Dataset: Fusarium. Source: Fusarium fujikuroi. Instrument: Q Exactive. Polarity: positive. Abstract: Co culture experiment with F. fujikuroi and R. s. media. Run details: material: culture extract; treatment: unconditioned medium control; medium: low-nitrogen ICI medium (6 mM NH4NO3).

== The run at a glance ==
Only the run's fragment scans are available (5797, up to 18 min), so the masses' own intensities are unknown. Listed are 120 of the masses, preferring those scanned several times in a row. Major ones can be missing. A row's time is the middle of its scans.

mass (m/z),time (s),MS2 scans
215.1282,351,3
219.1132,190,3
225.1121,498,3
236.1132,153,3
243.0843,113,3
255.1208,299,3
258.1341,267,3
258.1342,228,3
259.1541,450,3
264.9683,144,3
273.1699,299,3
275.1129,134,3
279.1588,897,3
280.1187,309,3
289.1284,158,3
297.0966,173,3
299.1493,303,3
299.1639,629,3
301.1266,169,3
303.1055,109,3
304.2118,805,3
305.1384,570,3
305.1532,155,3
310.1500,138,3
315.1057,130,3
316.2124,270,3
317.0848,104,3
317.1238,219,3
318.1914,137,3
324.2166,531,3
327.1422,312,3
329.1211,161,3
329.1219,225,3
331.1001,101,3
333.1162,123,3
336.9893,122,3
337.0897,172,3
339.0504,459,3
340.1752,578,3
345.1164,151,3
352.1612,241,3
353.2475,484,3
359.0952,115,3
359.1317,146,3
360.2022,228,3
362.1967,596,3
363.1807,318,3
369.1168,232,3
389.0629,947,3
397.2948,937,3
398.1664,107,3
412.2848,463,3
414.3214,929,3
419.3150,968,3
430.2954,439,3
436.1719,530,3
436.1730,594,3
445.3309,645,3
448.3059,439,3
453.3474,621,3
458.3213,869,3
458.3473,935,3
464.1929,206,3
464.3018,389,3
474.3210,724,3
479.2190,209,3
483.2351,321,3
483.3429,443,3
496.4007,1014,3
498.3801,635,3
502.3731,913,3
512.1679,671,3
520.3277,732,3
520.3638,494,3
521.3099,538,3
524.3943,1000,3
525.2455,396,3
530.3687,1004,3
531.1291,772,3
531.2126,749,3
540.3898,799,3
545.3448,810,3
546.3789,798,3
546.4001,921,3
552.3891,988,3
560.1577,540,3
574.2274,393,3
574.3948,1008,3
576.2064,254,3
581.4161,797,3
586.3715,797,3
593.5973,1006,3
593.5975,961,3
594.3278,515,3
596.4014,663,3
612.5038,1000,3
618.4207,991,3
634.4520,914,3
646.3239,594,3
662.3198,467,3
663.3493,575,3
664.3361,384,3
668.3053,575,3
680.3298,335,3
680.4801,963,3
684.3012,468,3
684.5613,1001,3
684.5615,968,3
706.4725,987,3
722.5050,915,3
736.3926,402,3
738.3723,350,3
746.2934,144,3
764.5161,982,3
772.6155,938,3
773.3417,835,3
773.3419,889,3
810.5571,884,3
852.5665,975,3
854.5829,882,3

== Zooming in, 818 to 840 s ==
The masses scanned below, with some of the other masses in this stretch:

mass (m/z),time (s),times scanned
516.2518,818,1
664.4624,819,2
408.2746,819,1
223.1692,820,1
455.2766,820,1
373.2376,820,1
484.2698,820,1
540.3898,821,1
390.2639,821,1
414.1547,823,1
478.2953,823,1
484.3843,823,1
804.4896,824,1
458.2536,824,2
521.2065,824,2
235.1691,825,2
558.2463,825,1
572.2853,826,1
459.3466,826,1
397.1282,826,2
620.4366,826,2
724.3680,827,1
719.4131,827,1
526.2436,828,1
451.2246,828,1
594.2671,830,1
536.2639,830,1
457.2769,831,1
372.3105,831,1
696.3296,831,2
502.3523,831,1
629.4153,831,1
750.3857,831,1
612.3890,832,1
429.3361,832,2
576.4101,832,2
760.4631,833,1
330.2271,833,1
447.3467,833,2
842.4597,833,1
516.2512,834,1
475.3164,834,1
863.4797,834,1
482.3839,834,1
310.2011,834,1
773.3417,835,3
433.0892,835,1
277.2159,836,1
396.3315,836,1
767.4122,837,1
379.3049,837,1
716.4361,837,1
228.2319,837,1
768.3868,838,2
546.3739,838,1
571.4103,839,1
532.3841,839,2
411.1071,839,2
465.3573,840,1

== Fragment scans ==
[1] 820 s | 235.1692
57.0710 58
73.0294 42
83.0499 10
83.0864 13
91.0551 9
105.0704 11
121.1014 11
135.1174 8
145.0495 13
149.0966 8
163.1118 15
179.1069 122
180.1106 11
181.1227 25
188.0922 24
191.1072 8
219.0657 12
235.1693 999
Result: C15H23O2+; most likely C15H22O2 as [M+H]+. No structure assigned. Estimated probability 0.87.
Assigned peaks:
57.0710 C4H9+
73.0294 C3H5O2+
83.0499 C5H7O+
83.0864 C6H11+
91.0551 C7H7+
105.0704 C8H9+
121.1014 C9H13+
135.1174 C10H15+
149.0966 C10H13O+ (C5H10O lost)
163.1118 C11H15O+ (C4H8O lost)
179.1069 C11H15O2+ (C4H8 lost)
181.1227 C11H17O2+ (C4H6 lost)
191.1072 C12H15O2+ (C3H8 lost)
235.1693 C15H23O2+ (precursor)
Candidates for C15H22O2 [M+H]+, with the chance of each:
3,5-Ditert-butyl-4-hydroxybenzaldehyde, CC(C)(C)c1cc(C=O)cc(C(C)(C)C)c1O (15%)
not listed (85%)

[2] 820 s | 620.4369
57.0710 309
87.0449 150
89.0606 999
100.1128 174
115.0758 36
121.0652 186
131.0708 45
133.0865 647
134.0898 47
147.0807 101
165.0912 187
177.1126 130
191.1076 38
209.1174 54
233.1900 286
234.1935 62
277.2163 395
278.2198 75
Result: Composition C32H62NO10+; not identified further. Estimated probability 1.00.
Assigned peaks:
57.0710 C4H9+
87.0449 C4H7O2+
89.0606 C4H9O2+
121.0652 C8H9O+
131.0708 C6H11O3+
133.0865 C6H13O3+
147.0807 C10H11O+
165.0912 C10H13O2+
177.1126 C8H17O4+
209.1174 C12H17O3+
233.1900 C16H25O+
277.2163 C18H29O2+

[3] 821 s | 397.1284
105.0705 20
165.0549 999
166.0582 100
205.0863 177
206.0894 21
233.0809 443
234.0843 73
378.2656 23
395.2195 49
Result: C22H21O7+; most likely C22H20O7 as [M+H]+. No structure assigned. Estimated probability 0.78.
Assigned peaks:
165.0549 C9H9O3+
205.0863 C12H13O3+
233.0809 C13H13O4+
Candidates for C22H20O7 [M+H]+, with the chance of each:
CC=CC1=CC2=CC(=O)C(C)(OC(=O)c3c(C)cc(O)cc3OC)C(=O)C2=CO1 (10%)
not listed (90%)

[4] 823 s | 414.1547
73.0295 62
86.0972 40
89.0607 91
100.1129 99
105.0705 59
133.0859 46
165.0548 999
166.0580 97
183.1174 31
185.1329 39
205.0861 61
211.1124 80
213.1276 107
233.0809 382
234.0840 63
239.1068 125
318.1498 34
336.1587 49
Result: Elutes with scan 3, and together they fit one molecule, C22H20O7, as [M+H]+ there and [M+NH4]+ here. Tentatively CC=CC1=CC2=CC(=O)C(C)(OC(=O)c3c(C)cc(O)cc3OC)C(=O)C2=CO1 or a related isomer (C22H20O7, [M+NH4]+). Estimated probability 0.50.
Assigned peaks:
73.0295 C3H5O2+
89.0607 C4H9O2+
105.0705 C8H9+
133.0859 C6H13O3+
165.0548 C9H9O3+
205.0861 C12H13O3+
211.1124 C15H15O+
213.1276 C15H17O+
233.0809 C13H13O4+
239.1068 C16H15O2+

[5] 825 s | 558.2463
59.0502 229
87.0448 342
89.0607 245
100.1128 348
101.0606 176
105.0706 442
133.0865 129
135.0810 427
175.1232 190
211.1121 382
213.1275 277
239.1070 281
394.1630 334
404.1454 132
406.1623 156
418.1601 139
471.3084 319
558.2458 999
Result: By mass alone: 105.0706 C8H9+, 101.0606 C5H9O2+, 100.1128 C6H14N+, 89.0607 C4H9O2+, 87.0448 C4H7O2+, 59.0502 C3H7O+. No formula scored well. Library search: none.

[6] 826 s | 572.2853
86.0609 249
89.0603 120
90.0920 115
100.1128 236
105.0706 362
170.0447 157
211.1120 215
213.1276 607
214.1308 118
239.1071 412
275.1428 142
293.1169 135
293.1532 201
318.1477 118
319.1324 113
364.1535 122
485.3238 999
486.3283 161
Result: Tentative composition C31H42NO9+. Estimated probability 0.79.
Assigned peaks:
86.0609 C4H8NO+
90.0920 C4H12NO+
100.1128 C6H14N+
105.0706 C8H9+
170.0447 C7H8NO4+
211.1120 C15H15O+
213.1276 C15H17O+
239.1071 C16H15O2+
275.1428 C20H19O+
293.1169 C19H17O3+
293.1532 C20H21O2+
318.1477 C18H22O5+•
319.1324 C21H19O3+

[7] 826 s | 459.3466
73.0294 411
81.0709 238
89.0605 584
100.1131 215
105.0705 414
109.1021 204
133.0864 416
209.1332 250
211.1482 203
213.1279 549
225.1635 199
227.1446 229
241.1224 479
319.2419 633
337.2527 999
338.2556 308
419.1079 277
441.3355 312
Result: By mass alone: 109.1021 C8H13+, 105.0705 C8H9+, 100.1131 C6H14N+, 89.0605 C4H9O2+, 81.0709 C6H9+, 73.0294 C3H5O2+. No formula scored well. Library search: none.

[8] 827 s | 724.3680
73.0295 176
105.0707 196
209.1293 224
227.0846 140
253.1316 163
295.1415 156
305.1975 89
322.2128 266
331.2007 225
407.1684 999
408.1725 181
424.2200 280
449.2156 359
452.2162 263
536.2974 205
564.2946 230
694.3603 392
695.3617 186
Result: Precursor loses CH2O to 694.3603. By mass alone: 105.0707 C8H9+, 73.0295 C3H5O2+. No formula scored well. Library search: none.

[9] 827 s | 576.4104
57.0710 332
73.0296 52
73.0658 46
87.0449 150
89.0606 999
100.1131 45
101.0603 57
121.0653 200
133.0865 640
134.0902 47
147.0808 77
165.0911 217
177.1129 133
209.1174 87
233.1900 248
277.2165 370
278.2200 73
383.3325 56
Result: Tentatively Anapoe-X-114, CC(C)(C)CC(C)(C)c1ccc(OCCOCCOCCOCCOCCOCCOCCOCCO)cc1 (C30H54O9, [M+NH4]+). Estimated probability 0.52.
Assigned peaks:
57.0710 C4H9+
73.0296 C3H5O2+
73.0658 C4H9O+
87.0449 C4H7O2+
89.0606 C4H9O2+
101.0603 C5H9O2+
121.0653 C8H9O+
133.0865 C6H13O3+
147.0808 C10H11O+
165.0911 C10H13O2+
177.1129 C8H17O4+
209.1174 C12H17O3+
233.1900 C16H25O+
277.2165 C18H29O2+
383.3325 C27H43O+
Candidates for C30H54O9 [M+NH4]+, with the chance of each:
Anapoe-X-114, CC(C)(C)CC(C)(C)c1ccc(OCCOCCOCCOCCOCCOCCOCCOCCO)cc1 (52%)
CCCCCCCCc1ccc(OCCOCCOCCOCCOCCOCCOCCOCCO)cc1 (11%)
not listed (37%)

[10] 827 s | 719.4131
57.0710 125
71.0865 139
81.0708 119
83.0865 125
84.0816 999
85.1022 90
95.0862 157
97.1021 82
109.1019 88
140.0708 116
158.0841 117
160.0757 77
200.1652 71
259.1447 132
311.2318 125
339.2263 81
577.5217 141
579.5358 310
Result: Tentative composition C39H55N6O7+. Estimated probability 0.54.
Assigned peaks:
57.0710 C4H9+
71.0865 C5H11+
81.0708 C6H9+
83.0865 C6H11+
84.0816 C5H10N+
85.1022 C6H13+
95.0862 C7H11+
97.1021 C7H13+
109.1019 C8H13+
140.0708 C7H10NO2+
158.0841 C10H10N2+•
160.0757 C10H10NO+
200.1652 C11H22NO2+
259.1447 C15H19N2O2+

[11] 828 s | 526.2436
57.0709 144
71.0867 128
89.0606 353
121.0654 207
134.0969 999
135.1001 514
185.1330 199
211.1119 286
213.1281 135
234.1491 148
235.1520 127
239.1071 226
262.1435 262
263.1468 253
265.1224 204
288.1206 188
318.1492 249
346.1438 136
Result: By mass alone: 134.0969 C9H12N+, 121.0654 C8H9O+, 89.0606 C4H9O2+, 71.0867 C5H11+, 57.0709 C4H9+. No formula scored well. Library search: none.

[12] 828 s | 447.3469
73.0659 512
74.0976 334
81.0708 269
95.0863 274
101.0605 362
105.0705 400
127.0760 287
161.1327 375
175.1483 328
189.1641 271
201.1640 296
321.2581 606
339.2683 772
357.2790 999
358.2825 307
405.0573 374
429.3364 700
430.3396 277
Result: [M+H-H2O]+ of C28H48O5; probably CCC(O)COC(=O)CCC(C)C1CCC2C3CCC4CC(O)CCC4(C)C3CC(O)C12C or a near isomer. Estimated probability 0.77.
Assigned peaks:
73.0659 C4H9O+
81.0708 C6H9+
95.0863 C7H11+
101.0605 C5H9O2+
105.0705 C8H9+
127.0760 C7H11O2+
161.1327 C12H17+
175.1483 C13H19+
189.1641 C14H21+
201.1640 C15H21+
357.2790 C24H37O2+ (C4H10O2 lost)
429.3364 C28H45O3+ (H2O lost)
Candidates for C28H48O5 [M+H-H2O]+, with the chance of each:
CCC(O)COC(=O)CCC(C)C1CCC2C3CCC4CC(O)CCC4(C)C3CC(O)C12C (7%)
CCC(CO)OC(=O)CCC(C)C1CCC2C3CCC4CC(O)CCC4(C)C3CC(O)C12C (5%)
CC(O)C(C)OC(=O)CCC(C)C1CCC2C3CCC4CC(O)CCC4(C)C3CC(O)C12C (5%)
not listed (83%)

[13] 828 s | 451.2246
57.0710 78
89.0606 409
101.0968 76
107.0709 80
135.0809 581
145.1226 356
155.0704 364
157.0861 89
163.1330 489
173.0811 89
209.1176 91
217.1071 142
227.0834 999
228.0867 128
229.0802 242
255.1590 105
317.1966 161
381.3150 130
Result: Tentatively CCCCOCC(O)COc1ccc(C(C)(C)c2ccc(OCC(O)CCl)cc2)cc1 or a related isomer (C25H35ClO5, [M+H]+). Estimated probability 0.51. Likely class: Benzene and substituted derivatives.
Assigned peaks:
57.0710 C4H9+
101.0968 C6H13O+
107.0709 C4H11O3+
135.0809 C9H11O+
145.1226 C8H17O2+
155.0704 C8H11O3+
157.0861 C8H13O3+
163.1330 C8H19O3+
173.0811 C8H13O4+
209.1176 C12H17O3+
217.1071 C10H17O5+
227.0834 C12H16ClO2+
255.1590 C14H23O4+
Candidates for C25H35ClO5 [M+H]+, with the chance of each:
CCCCOCC(O)COc1ccc(C(C)(C)c2ccc(OCC(O)CCl)cc2)cc1 (14%)
not listed (86%)

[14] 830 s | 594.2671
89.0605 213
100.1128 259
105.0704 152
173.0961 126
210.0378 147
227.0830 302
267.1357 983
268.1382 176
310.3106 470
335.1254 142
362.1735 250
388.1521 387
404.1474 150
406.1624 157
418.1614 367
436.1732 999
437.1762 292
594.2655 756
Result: Tentative composition C31H41NNaO9+. This ion alone may not settle the call. Estimated probability 0.72.
Assigned peaks:
100.1128 C6H14N+
105.0704 C8H9+
173.0961 C12H13O+
210.0378 C7H9NNaO5+
267.1357 C16H20NaO2+
335.1254 C19H20NaO4+
362.1735 C21H25NNaO3+
388.1521 C22H23NNaO4+
404.1474 C22H23NNaO5+
406.1624 C22H25NNaO5+
436.1732 C23H27NNaO6+
594.2655 C31H41NNaO9+ (precursor)

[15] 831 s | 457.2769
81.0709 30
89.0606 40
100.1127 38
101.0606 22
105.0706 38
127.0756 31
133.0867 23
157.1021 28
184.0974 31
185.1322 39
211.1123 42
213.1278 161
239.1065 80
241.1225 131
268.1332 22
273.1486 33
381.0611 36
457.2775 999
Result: Tentatively Bis[2-(2-butoxyethoxy)ethyl] hexandioate, CCCCOCCOCCOC(=O)CCCCC(=O)OCCOCCOCCCC (C22H42O8, [M+Na]+). This ion alone may not settle the call. Estimated probability 0.63.
Assigned peaks:
81.0709 C6H9+
89.0606 C4H9O2+
101.0606 C5H9O2+
105.0706 C8H9+
127.0756 C7H11O2+
133.0867 C6H13O3+
157.1021 C12H13+
185.1322 C14H17+
211.1123 C15H15O+
213.1278 C15H17O+
241.1225 C16H17O2+

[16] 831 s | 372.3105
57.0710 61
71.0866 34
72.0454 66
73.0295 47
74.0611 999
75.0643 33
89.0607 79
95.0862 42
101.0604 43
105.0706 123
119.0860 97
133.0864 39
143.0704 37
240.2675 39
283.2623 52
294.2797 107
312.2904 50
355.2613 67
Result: Composition C21H42NO4+; not identified further. Estimated probability 1.00.
Assigned peaks:
57.0710 C4H9+
72.0454 C3H6NO+
73.0295 C3H5O2+
74.0611 C3H8NO+
95.0862 C7H11+
101.0604 C5H9O2+
105.0706 C8H9+
119.0860 C9H11+
294.2797 C19H36NO+ (C2H6O3 lost)
312.2904 C19H38NO2+ (C2H4O2 lost)

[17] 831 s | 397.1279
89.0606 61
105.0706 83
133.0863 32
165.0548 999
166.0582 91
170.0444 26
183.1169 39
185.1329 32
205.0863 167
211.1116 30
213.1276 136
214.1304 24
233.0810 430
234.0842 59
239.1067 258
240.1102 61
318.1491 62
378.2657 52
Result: Comes out with scan 4, and together they fit one molecule, C22H20O7, as [M+NH4]+ there and [M+H]+ here. So this ion is probably C22H21O7+.
Assigned peaks:
89.0606 C4H9O2+
105.0706 C8H9+
165.0548 C9H9O3+
205.0863 C12H13O3+
213.1276 C15H17O+
233.0810 C13H13O4+
239.1067 C16H15O2+
Candidates for C22H20O7 [M+H]+, with the chance of each:
CC=CC1=CC2=CC(=O)C(C)(OC(=O)c3c(C)cc(O)cc3OC)C(=O)C2=CO1 (10%)
not listed (90%)

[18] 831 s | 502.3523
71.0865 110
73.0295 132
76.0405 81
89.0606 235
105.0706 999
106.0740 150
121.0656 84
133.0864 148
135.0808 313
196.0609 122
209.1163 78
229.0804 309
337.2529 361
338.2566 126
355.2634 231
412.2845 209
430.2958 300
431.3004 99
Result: Tentative composition C30H48NO5+. Estimated probability 0.83. Likely class: Steroids and steroid derivatives.
Assigned peaks:
71.0865 C5H11+
73.0295 C3H5O2+
76.0405 C2H6NO2+
105.0706 C8H9+
121.0656 C8H9O+
135.0808 C9H11O+
196.0609 C9H10NO4+
337.2529 C24H33O+
355.2634 C24H35O2+
412.2845 C26H38NO3+ (C4H10O2 lost)
430.2958 C26H40NO4+ (C4H8O lost)

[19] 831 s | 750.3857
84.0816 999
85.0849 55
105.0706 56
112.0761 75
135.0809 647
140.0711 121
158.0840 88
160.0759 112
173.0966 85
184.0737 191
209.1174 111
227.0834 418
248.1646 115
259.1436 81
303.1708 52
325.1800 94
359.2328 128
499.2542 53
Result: Tentative composition C43H52N5O7+. Estimated probability 0.72.
Assigned peaks:
84.0816 C5H10N+
105.0706 C8H9+
112.0761 C6H10NO+
135.0809 C9H11O+
140.0711 C7H10NO2+
160.0759 C10H10NO+
173.0966 C12H13O+
209.1174 C12H17O3+
227.0834 C13H11N2O2+
248.1646 C15H22NO2+
303.1708 C17H23N2O3+
325.1800 C21H25O3+
499.2542 C26H35N4O6+

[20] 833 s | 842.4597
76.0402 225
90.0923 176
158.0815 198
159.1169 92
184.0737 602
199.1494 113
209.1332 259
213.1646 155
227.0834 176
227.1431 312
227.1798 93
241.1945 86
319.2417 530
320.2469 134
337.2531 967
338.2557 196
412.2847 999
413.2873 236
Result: By mass alone: 159.1169 C12H15+, 90.0923 C4H12NO+, 76.0402 C2H6NO2+. No formula scored well. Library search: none.

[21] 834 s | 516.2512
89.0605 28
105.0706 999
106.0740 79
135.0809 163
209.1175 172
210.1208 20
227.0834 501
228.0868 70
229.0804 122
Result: Tentative composition C29H39ClNO5+. Estimated probability 0.65.
Assigned peaks:
105.0706 C8H9+
135.0809 C9H11O+
209.1175 C12H17O3+
227.0834 C12H16ClO2+

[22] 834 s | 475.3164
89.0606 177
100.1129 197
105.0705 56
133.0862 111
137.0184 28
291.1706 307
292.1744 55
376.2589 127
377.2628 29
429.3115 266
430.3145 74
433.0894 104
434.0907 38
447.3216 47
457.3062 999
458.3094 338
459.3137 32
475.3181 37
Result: Tentative composition C27H43N2O5+. This spectrum alone may not be enough to confirm it. Estimated probability 0.57.
Assigned peaks:
100.1129 C6H14N+
105.0705 C8H9+
291.1706 C16H23N2O3+
429.3115 C26H41N2O3+ (CH2O2 lost)
447.3216 C26H43N2O4+ (CO lost)
457.3062 C27H41N2O4+ (H2O lost)
475.3181 C27H43N2O5+ (precursor)

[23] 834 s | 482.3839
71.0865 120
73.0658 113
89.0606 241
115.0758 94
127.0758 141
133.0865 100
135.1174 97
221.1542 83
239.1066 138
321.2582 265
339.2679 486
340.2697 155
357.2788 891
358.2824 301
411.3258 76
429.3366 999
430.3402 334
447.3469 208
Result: Elutes with scan 12, and the two masses fit one molecule, C28H48O5, as [M+H-H2O]+ there and [M+NH4]+ here. [M+NH4]+ of C28H48O5; probably CCC(O)COC(=O)CCC(C)C1CCC2C3CCC4CC(O)CCC4(C)C3CC(O)C12C or a near isomer.

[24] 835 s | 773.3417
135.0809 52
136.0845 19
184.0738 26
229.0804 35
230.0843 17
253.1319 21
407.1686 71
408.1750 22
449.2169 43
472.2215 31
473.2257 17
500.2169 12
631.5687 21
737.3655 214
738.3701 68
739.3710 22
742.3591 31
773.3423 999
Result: Precursor loses HCl to 737.3655. No formula scored well. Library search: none.

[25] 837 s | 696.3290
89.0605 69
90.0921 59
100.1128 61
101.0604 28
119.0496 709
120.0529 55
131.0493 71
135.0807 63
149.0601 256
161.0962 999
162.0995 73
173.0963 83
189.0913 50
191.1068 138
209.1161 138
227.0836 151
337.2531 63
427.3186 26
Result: By mass alone: 100.1128 C6H14N+, 90.0921 C4H12NO+, 89.0605 C4H9O2+. No formula scored well. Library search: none.

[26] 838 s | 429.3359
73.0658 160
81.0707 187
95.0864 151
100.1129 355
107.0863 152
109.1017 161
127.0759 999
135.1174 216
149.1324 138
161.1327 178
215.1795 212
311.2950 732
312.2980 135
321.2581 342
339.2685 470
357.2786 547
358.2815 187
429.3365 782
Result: Elutes with scan 12, and together they fit one molecule, C28H48O5, as [M+H-H2O]+ there and [M+H-2H2O]+ here. That would make the ion C28H45O3+.
Assigned peaks:
73.0658 C4H9O+
81.0707 C6H9+
95.0864 C7H11+
107.0863 C8H11+
109.1017 C8H13+
127.0759 C7H11O2+
135.1174 C10H15+
149.1324 C11H17+
161.1327 C12H17+
215.1795 C16H23+
311.2950 C20H39O2+
339.2685 C24H35O+ (C4H10O2 lost)
357.2786 C24H37O2+ (C4H8O lost)
429.3365 C28H45O3+ (precursor)

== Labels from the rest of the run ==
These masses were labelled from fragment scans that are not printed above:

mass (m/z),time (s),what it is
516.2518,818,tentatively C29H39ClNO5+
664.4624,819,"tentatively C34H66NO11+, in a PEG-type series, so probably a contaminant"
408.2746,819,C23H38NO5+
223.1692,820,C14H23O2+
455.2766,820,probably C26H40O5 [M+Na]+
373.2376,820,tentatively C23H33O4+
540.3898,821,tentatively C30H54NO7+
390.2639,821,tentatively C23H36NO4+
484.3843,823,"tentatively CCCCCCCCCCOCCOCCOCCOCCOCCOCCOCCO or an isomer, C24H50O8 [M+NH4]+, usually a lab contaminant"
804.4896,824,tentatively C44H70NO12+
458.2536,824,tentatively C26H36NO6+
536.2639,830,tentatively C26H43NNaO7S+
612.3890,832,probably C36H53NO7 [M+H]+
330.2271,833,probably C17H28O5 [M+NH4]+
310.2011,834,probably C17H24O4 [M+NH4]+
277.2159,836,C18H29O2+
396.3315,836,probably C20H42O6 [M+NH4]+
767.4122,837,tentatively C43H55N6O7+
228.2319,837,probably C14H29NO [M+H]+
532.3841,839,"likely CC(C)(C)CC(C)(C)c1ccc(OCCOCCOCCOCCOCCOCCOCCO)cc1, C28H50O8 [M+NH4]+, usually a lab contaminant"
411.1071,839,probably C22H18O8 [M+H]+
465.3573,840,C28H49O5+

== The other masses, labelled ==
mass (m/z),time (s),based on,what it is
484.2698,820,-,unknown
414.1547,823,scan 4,"tentatively CC=CC1=CC2=CC(=O)C(C)(OC(=O)c3c(C)cc(O)cc3OC)C(=O)C2=CO1 or an isomer, C22H20O7 [M+NH4]+"
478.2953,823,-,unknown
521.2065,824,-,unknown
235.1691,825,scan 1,probably C15H22O2 [M+H]+
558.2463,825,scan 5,unknown
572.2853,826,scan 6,tentatively C31H42NO9+
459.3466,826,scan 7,unknown
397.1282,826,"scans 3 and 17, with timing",probably [M+H]+ of the molecule that gives 414.1547 (C22H20O7)
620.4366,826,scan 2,"C32H62NO10+, in a PEG-type series, so probably a contaminant"
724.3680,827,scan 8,unknown
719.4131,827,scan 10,tentatively C39H55N6O7+
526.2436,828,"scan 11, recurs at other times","unknown (perhaps background, or a peak's tail)"
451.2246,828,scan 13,"tentatively CCCCOCC(O)COc1ccc(C(C)(C)c2ccc(OCC(O)CCl)cc2)cc1 or an isomer, C25H35ClO5 [M+H]+, usually a lab contaminant"
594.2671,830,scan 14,tentatively C31H41NNaO9+
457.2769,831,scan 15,"tentatively Bis[2-(2-butoxyethoxy)ethyl] hexandioate, C22H42O8 [M+Na]+, usually a lab contaminant"
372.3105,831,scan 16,C21H42NO4+
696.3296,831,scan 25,unknown
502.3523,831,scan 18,tentatively C30H48NO5+
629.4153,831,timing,probably [M+NH4]+ of the molecule that gives 612.3890 (C36H53NO7)
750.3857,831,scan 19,tentatively C43H52N5O7+
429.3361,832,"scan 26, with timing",probably [M+H-2H2O]+ of the molecule that gives 482.3839 (C28H48O5)
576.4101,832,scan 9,"tentatively Anapoe-X-114, C30H54O9 [M+NH4]+, usually a lab contaminant"
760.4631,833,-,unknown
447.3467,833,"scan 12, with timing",probably [M+H-H2O]+ of the molecule that gives 482.3839 (C28H48O5)
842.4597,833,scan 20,unknown
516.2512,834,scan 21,tentatively C29H39ClNO5+
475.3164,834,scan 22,tentatively C27H43N2O5+
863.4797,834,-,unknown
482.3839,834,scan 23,"likely CCC(O)COC(=O)CCC(C)C1CCC2C3CCC4CC(O)CCC4(C)C3CC(O)C12C or an isomer, C28H48O5 [M+NH4]+"
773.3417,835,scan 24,unknown
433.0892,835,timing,probably [M+Na]+ of the molecule that gives 411.1071 (C22H18O8)
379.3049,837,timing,probably [M+H]+ of the molecule that gives 396.3315 (C20H42O6)
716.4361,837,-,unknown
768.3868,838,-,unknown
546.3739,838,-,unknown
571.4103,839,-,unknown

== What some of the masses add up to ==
- At 823 s, 2 masses probably come from one molecule, tentatively CC=CC1=CC2=CC(=O)C(C)(OC(=O)c3c(C)cc(O)cc3OC)C(=O)C2=CO1 or an isomer (C22H20O7): 414.1547 [M+NH4]+ and 397.1282 [M+H]+.
- At 832 s, 2 masses probably come from one molecule, C36H53NO7: 612.3890 [M+H]+ and 629.4153 [M+NH4]+.
- At 834 s, 3 masses probably come from one molecule, likely CCC(O)COC(=O)CCC(C)C1CCC2C3CCC4CC(O)CCC4(C)C3CC(O)C12C or an isomer (C28H48O5): 482.3839 [M+NH4]+, 447.3467 [M+H-H2O]+ and 429.3361 [M+H-2H2O]+.
- At 836 s, 2 masses probably come from one molecule, C20H42O6: 396.3315 [M+NH4]+ and 379.3049 [M+H]+.
- At 839 s, 2 masses probably come from one molecule, C22H18O8: 411.1071 [M+H]+ and 433.0892 [M+Na]+.